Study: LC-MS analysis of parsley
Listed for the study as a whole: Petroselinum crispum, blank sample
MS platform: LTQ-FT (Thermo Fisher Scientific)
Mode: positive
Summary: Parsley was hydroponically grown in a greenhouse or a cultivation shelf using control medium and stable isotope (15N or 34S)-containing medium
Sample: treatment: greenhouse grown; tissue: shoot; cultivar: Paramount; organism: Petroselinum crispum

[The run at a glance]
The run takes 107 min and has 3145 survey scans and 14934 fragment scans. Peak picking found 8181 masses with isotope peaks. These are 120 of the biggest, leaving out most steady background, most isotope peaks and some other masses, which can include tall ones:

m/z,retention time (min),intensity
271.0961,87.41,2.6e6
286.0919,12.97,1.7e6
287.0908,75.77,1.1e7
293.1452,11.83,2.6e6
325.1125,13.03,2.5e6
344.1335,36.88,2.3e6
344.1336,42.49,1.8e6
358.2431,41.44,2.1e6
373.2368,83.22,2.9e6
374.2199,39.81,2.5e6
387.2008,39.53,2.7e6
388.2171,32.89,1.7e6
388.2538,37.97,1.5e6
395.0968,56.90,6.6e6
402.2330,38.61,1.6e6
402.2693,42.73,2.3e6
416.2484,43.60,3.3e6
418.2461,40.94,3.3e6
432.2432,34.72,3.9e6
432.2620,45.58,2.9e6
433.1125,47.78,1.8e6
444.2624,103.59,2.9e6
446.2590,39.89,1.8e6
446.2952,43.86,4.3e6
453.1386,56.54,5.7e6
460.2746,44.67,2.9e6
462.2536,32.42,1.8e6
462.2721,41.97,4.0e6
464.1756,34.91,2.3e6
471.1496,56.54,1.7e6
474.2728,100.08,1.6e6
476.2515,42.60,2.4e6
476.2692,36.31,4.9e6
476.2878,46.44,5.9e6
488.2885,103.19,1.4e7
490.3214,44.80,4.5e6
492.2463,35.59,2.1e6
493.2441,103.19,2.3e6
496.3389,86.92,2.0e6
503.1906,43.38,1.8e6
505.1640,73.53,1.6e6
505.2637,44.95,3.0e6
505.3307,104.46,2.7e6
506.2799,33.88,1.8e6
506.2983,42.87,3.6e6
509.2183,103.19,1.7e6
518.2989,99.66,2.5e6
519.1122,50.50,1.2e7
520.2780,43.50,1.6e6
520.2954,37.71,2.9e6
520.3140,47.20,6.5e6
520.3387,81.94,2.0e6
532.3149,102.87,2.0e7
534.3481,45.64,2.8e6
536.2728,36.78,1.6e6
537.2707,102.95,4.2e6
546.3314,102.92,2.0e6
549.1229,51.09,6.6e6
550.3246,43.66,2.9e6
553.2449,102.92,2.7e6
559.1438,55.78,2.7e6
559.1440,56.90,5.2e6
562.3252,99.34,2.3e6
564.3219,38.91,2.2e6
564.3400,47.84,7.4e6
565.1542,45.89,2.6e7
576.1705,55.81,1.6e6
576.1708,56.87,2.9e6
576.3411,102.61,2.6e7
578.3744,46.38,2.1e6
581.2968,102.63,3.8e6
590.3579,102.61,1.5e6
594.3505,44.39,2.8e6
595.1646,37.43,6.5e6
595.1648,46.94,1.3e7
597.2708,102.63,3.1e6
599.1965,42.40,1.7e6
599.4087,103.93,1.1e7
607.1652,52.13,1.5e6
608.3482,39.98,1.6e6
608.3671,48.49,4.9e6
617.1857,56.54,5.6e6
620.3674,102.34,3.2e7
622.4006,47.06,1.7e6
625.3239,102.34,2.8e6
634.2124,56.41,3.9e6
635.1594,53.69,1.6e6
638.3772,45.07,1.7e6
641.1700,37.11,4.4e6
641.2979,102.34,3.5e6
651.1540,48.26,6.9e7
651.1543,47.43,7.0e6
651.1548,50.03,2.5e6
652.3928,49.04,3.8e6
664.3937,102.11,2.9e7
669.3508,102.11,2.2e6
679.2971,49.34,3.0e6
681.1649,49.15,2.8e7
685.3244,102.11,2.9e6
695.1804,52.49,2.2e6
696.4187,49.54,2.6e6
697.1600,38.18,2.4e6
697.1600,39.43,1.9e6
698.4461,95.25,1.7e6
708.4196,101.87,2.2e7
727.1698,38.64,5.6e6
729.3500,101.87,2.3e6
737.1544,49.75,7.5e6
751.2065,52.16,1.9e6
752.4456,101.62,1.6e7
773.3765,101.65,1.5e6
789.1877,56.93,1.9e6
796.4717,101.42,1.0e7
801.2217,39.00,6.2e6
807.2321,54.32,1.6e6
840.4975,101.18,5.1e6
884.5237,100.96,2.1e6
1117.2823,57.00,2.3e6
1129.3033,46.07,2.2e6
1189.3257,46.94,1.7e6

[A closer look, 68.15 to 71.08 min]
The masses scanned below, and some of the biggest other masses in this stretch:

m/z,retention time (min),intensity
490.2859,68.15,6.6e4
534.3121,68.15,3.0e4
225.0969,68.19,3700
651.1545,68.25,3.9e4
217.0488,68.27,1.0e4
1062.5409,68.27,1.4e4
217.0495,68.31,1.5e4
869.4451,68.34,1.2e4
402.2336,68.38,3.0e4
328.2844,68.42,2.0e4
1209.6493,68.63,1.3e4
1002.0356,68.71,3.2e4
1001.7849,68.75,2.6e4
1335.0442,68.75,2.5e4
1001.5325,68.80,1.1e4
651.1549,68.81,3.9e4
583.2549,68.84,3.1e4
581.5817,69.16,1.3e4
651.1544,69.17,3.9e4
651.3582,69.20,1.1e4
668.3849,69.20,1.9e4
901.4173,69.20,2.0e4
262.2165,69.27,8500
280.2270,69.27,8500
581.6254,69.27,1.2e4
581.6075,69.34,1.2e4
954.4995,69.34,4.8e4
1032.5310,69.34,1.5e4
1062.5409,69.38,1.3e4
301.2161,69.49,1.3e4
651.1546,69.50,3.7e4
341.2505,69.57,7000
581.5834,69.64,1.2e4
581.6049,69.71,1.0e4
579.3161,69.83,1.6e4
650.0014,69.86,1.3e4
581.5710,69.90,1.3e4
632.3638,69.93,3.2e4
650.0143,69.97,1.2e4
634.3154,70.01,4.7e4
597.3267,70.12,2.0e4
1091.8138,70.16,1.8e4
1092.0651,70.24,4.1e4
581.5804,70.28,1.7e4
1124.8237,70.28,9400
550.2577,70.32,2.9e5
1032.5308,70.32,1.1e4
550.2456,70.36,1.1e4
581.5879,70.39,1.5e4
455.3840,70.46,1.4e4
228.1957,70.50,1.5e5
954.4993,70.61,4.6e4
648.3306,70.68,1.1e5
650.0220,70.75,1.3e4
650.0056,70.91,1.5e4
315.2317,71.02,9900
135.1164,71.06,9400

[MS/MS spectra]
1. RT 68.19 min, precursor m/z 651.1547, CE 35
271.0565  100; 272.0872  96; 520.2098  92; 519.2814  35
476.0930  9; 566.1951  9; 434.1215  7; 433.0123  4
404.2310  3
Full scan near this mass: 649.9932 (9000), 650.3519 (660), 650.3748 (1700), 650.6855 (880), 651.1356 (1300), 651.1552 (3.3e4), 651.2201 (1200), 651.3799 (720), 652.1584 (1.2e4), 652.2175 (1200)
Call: Composition C29H31O17+; not identified further. A better scan would help confirm this.

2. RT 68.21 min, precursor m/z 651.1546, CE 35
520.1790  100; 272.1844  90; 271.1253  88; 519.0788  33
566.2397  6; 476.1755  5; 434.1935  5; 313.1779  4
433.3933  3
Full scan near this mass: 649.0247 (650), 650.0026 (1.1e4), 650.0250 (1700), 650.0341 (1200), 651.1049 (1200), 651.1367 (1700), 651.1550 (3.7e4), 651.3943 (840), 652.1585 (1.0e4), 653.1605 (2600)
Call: Composition C29H31O17+; not identified further. A better scan would help confirm this. Some main peaks are unassigned, so the spectrum may be mixed.

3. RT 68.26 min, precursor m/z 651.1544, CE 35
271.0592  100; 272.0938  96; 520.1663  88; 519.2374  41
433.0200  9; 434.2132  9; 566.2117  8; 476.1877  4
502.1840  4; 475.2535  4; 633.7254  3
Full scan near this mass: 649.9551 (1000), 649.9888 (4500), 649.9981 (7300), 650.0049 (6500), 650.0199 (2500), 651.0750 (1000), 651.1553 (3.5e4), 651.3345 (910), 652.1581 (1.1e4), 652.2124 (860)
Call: Composition C29H31O17+; not identified further. A better scan would help confirm this. Some main peaks are unassigned, so the spectrum may be mixed.

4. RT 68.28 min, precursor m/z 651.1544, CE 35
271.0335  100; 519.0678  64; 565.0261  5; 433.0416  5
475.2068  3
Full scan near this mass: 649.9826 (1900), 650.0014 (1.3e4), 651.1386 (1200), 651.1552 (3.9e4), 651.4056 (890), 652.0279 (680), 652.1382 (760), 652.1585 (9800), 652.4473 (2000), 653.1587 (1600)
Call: Composition C29H31O17+; not identified further. A better scan would help confirm this. Some main peaks are unassigned, so the spectrum may be mixed.

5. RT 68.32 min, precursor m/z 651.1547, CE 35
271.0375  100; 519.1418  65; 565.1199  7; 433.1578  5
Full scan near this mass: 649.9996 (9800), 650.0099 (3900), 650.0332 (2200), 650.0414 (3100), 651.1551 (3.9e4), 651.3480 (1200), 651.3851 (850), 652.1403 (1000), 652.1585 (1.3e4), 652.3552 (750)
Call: Composition C29H31O17+; not identified further. A better scan would help confirm this.

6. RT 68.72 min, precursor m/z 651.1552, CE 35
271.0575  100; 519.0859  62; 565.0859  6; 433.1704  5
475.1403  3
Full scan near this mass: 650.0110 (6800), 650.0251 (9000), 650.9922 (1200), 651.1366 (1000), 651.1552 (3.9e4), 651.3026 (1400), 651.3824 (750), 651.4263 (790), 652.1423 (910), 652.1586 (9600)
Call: Composition C29H31O17+; not identified further. A better scan would help confirm this.

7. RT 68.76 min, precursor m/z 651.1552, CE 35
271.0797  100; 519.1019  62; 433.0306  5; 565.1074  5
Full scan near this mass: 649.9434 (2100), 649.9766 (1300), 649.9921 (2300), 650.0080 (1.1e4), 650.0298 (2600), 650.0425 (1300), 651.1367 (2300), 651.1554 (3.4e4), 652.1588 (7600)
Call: Composition C29H31O17+; not identified further. A better scan would help confirm this.

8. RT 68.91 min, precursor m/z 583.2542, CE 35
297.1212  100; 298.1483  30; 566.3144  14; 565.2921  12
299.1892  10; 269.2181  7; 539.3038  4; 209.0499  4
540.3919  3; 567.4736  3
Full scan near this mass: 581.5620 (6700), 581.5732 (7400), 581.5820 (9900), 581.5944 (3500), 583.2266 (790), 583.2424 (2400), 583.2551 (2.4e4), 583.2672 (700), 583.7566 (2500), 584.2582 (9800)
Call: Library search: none. Candidate ion formulas, none certain: C31H37F2N4O3S+ 0.13.

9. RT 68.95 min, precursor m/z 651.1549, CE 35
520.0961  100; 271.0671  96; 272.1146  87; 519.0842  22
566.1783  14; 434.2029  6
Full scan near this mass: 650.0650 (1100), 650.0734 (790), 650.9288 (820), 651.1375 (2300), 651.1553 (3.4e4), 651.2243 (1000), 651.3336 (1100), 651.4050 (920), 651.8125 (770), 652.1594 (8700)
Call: Composition C29H31O17+; not identified further. A better scan would help confirm this.

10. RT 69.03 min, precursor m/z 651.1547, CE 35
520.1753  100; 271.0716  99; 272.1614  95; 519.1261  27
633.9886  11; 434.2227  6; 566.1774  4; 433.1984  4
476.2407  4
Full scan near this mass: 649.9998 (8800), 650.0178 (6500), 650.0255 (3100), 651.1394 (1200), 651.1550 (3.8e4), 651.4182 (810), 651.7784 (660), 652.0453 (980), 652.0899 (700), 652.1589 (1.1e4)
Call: Composition C29H31O17+; not identified further. A better scan would help confirm this. Some main peaks are unassigned, so the spectrum may be mixed.

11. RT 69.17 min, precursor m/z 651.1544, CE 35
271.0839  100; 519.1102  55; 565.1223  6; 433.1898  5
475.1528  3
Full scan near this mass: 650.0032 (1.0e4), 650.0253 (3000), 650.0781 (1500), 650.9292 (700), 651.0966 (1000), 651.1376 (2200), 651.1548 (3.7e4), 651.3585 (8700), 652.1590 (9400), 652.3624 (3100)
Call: Composition C29H31O17+; not identified further. A better scan would help confirm this.

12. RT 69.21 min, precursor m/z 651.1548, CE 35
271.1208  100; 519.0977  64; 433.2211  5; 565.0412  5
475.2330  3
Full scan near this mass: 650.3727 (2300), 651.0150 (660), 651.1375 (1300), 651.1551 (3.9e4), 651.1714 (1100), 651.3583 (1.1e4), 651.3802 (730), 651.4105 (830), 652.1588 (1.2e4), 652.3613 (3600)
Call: Composition C29H31O17+; not identified further. A better scan would help confirm this. Some main peaks are unassigned, so the spectrum may be mixed.

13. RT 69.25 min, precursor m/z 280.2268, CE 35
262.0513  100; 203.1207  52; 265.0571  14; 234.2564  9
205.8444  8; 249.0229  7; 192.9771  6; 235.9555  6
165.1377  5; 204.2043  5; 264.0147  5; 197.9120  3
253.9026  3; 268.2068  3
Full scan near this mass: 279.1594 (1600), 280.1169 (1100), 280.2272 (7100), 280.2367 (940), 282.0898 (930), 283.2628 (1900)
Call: Best ion formula, uncertain: C17H30NO2+. Some main peaks are unassigned, so the spectrum may be mixed.

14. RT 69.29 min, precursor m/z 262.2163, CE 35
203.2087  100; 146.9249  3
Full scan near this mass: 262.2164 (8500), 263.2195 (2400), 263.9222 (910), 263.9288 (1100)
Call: Composition C17H28NO+; not identified further. Another ion of the same compound would help confirm this. Some main peaks are unassigned, so the spectrum may be mixed.

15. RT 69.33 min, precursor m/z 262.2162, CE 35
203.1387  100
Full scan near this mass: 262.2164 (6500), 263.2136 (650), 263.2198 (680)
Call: Best ion formula, uncertain: C17H28NO+. Another ion of the same compound would help confirm this. Some main peaks are unassigned, so the spectrum may be mixed.

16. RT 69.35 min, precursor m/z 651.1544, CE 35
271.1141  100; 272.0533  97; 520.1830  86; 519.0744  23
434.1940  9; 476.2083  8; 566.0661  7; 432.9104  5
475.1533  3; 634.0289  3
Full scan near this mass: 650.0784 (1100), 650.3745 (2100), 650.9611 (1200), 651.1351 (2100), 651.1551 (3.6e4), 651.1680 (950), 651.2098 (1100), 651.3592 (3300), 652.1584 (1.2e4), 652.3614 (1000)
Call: Composition C29H31O17+; not identified further. A better scan would help confirm this.

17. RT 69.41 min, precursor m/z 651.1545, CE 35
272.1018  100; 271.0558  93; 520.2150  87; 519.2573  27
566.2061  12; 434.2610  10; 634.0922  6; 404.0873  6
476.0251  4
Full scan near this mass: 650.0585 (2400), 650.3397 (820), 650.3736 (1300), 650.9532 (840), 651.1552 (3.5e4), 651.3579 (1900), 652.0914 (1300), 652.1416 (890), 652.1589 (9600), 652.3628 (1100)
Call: Composition C29H31O17+; not identified further. A better scan would help confirm this.

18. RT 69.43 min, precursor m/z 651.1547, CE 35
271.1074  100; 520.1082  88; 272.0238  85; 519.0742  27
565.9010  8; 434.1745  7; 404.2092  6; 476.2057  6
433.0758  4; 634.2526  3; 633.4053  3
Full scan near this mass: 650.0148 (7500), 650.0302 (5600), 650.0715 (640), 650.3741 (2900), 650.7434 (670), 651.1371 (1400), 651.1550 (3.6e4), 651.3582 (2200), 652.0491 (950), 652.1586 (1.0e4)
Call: Composition C29H31O17+; not identified further. A better scan would help confirm this.

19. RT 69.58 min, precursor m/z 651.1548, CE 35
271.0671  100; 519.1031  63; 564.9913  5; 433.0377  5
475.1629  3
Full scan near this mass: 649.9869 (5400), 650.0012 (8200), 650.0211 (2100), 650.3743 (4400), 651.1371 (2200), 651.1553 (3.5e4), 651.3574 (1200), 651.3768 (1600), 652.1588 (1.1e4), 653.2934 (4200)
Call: Composition C29H31O17+; not identified further. A better scan would help confirm this. (p = 0.98).
Annotated peaks: m/z 271.0671 C8H15O10+

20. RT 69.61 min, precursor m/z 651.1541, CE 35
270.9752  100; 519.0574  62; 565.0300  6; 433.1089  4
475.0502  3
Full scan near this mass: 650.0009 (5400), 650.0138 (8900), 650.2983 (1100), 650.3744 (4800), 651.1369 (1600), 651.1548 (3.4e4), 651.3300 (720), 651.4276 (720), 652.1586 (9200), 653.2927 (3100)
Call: Composition C29H31O17+; not identified further. A better scan would help confirm this. Some main peaks are unassigned, so the spectrum may be mixed.

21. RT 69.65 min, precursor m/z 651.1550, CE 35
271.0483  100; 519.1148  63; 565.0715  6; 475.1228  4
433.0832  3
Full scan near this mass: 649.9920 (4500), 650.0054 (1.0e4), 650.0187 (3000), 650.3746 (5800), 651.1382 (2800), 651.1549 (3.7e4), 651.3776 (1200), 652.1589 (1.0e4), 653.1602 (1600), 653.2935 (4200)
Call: Composition C29H31O17+; not identified further. A better scan would help confirm this. Some main peaks are unassigned, so the spectrum may be mixed.

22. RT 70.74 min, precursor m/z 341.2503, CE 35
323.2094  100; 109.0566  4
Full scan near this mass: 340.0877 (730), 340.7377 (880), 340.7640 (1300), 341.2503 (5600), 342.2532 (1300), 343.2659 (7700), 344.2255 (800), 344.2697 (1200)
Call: Best ion formula, uncertain: C20H37O2S+. A better scan would help confirm this. Some main peaks are unassigned, so the spectrum may be mixed.

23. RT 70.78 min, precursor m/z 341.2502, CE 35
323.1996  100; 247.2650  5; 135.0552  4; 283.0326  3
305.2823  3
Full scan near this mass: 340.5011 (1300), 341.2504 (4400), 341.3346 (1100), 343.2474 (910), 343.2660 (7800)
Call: Best ion formula, uncertain: C20H37O2S+. A better scan would help confirm this. Some main peaks are unassigned, so the spectrum may be mixed.

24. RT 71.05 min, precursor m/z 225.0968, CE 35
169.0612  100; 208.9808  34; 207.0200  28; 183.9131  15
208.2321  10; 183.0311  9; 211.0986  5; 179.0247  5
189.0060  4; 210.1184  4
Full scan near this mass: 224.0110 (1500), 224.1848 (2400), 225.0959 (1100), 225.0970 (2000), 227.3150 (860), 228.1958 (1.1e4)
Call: Best ion formula, uncertain: C8H17O7+. Another ion of the same compound would help confirm this. Some main peaks are unassigned, so the spectrum may be mixed.

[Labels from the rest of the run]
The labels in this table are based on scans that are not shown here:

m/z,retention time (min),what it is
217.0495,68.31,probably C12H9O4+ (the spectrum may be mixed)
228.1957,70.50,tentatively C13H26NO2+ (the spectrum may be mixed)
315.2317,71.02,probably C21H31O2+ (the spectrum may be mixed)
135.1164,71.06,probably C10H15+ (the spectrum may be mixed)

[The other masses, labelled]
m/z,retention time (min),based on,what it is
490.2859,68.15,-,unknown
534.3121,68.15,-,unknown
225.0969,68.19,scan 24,tentatively C8H17O7+ (the spectrum may be mixed)
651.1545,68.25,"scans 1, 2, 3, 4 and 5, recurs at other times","probably C29H31O17+ (perhaps background, or a peak's tail)"
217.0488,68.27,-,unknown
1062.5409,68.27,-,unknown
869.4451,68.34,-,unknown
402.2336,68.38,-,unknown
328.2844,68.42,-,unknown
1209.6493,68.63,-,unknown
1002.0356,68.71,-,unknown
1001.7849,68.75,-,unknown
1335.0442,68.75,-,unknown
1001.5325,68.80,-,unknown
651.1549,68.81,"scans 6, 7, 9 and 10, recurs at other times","probably C29H31O17+ (perhaps background, or a peak's tail)"
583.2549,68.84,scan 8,unknown
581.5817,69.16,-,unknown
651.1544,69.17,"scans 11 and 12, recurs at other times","probably C29H31O17+ (perhaps background, or a peak's tail)"
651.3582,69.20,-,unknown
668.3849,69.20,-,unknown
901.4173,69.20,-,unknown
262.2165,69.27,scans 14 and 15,probably C17H28NO+ (the spectrum may be mixed)
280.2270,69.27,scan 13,tentatively C17H30NO2+ (the spectrum may be mixed)
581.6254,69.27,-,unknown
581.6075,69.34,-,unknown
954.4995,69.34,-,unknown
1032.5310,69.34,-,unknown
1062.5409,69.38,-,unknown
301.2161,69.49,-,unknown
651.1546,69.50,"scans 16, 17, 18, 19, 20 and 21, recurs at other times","probably C29H31O17+ (perhaps background, or a peak's tail)"
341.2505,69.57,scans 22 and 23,tentatively C20H37O2S+ (the spectrum may be mixed)
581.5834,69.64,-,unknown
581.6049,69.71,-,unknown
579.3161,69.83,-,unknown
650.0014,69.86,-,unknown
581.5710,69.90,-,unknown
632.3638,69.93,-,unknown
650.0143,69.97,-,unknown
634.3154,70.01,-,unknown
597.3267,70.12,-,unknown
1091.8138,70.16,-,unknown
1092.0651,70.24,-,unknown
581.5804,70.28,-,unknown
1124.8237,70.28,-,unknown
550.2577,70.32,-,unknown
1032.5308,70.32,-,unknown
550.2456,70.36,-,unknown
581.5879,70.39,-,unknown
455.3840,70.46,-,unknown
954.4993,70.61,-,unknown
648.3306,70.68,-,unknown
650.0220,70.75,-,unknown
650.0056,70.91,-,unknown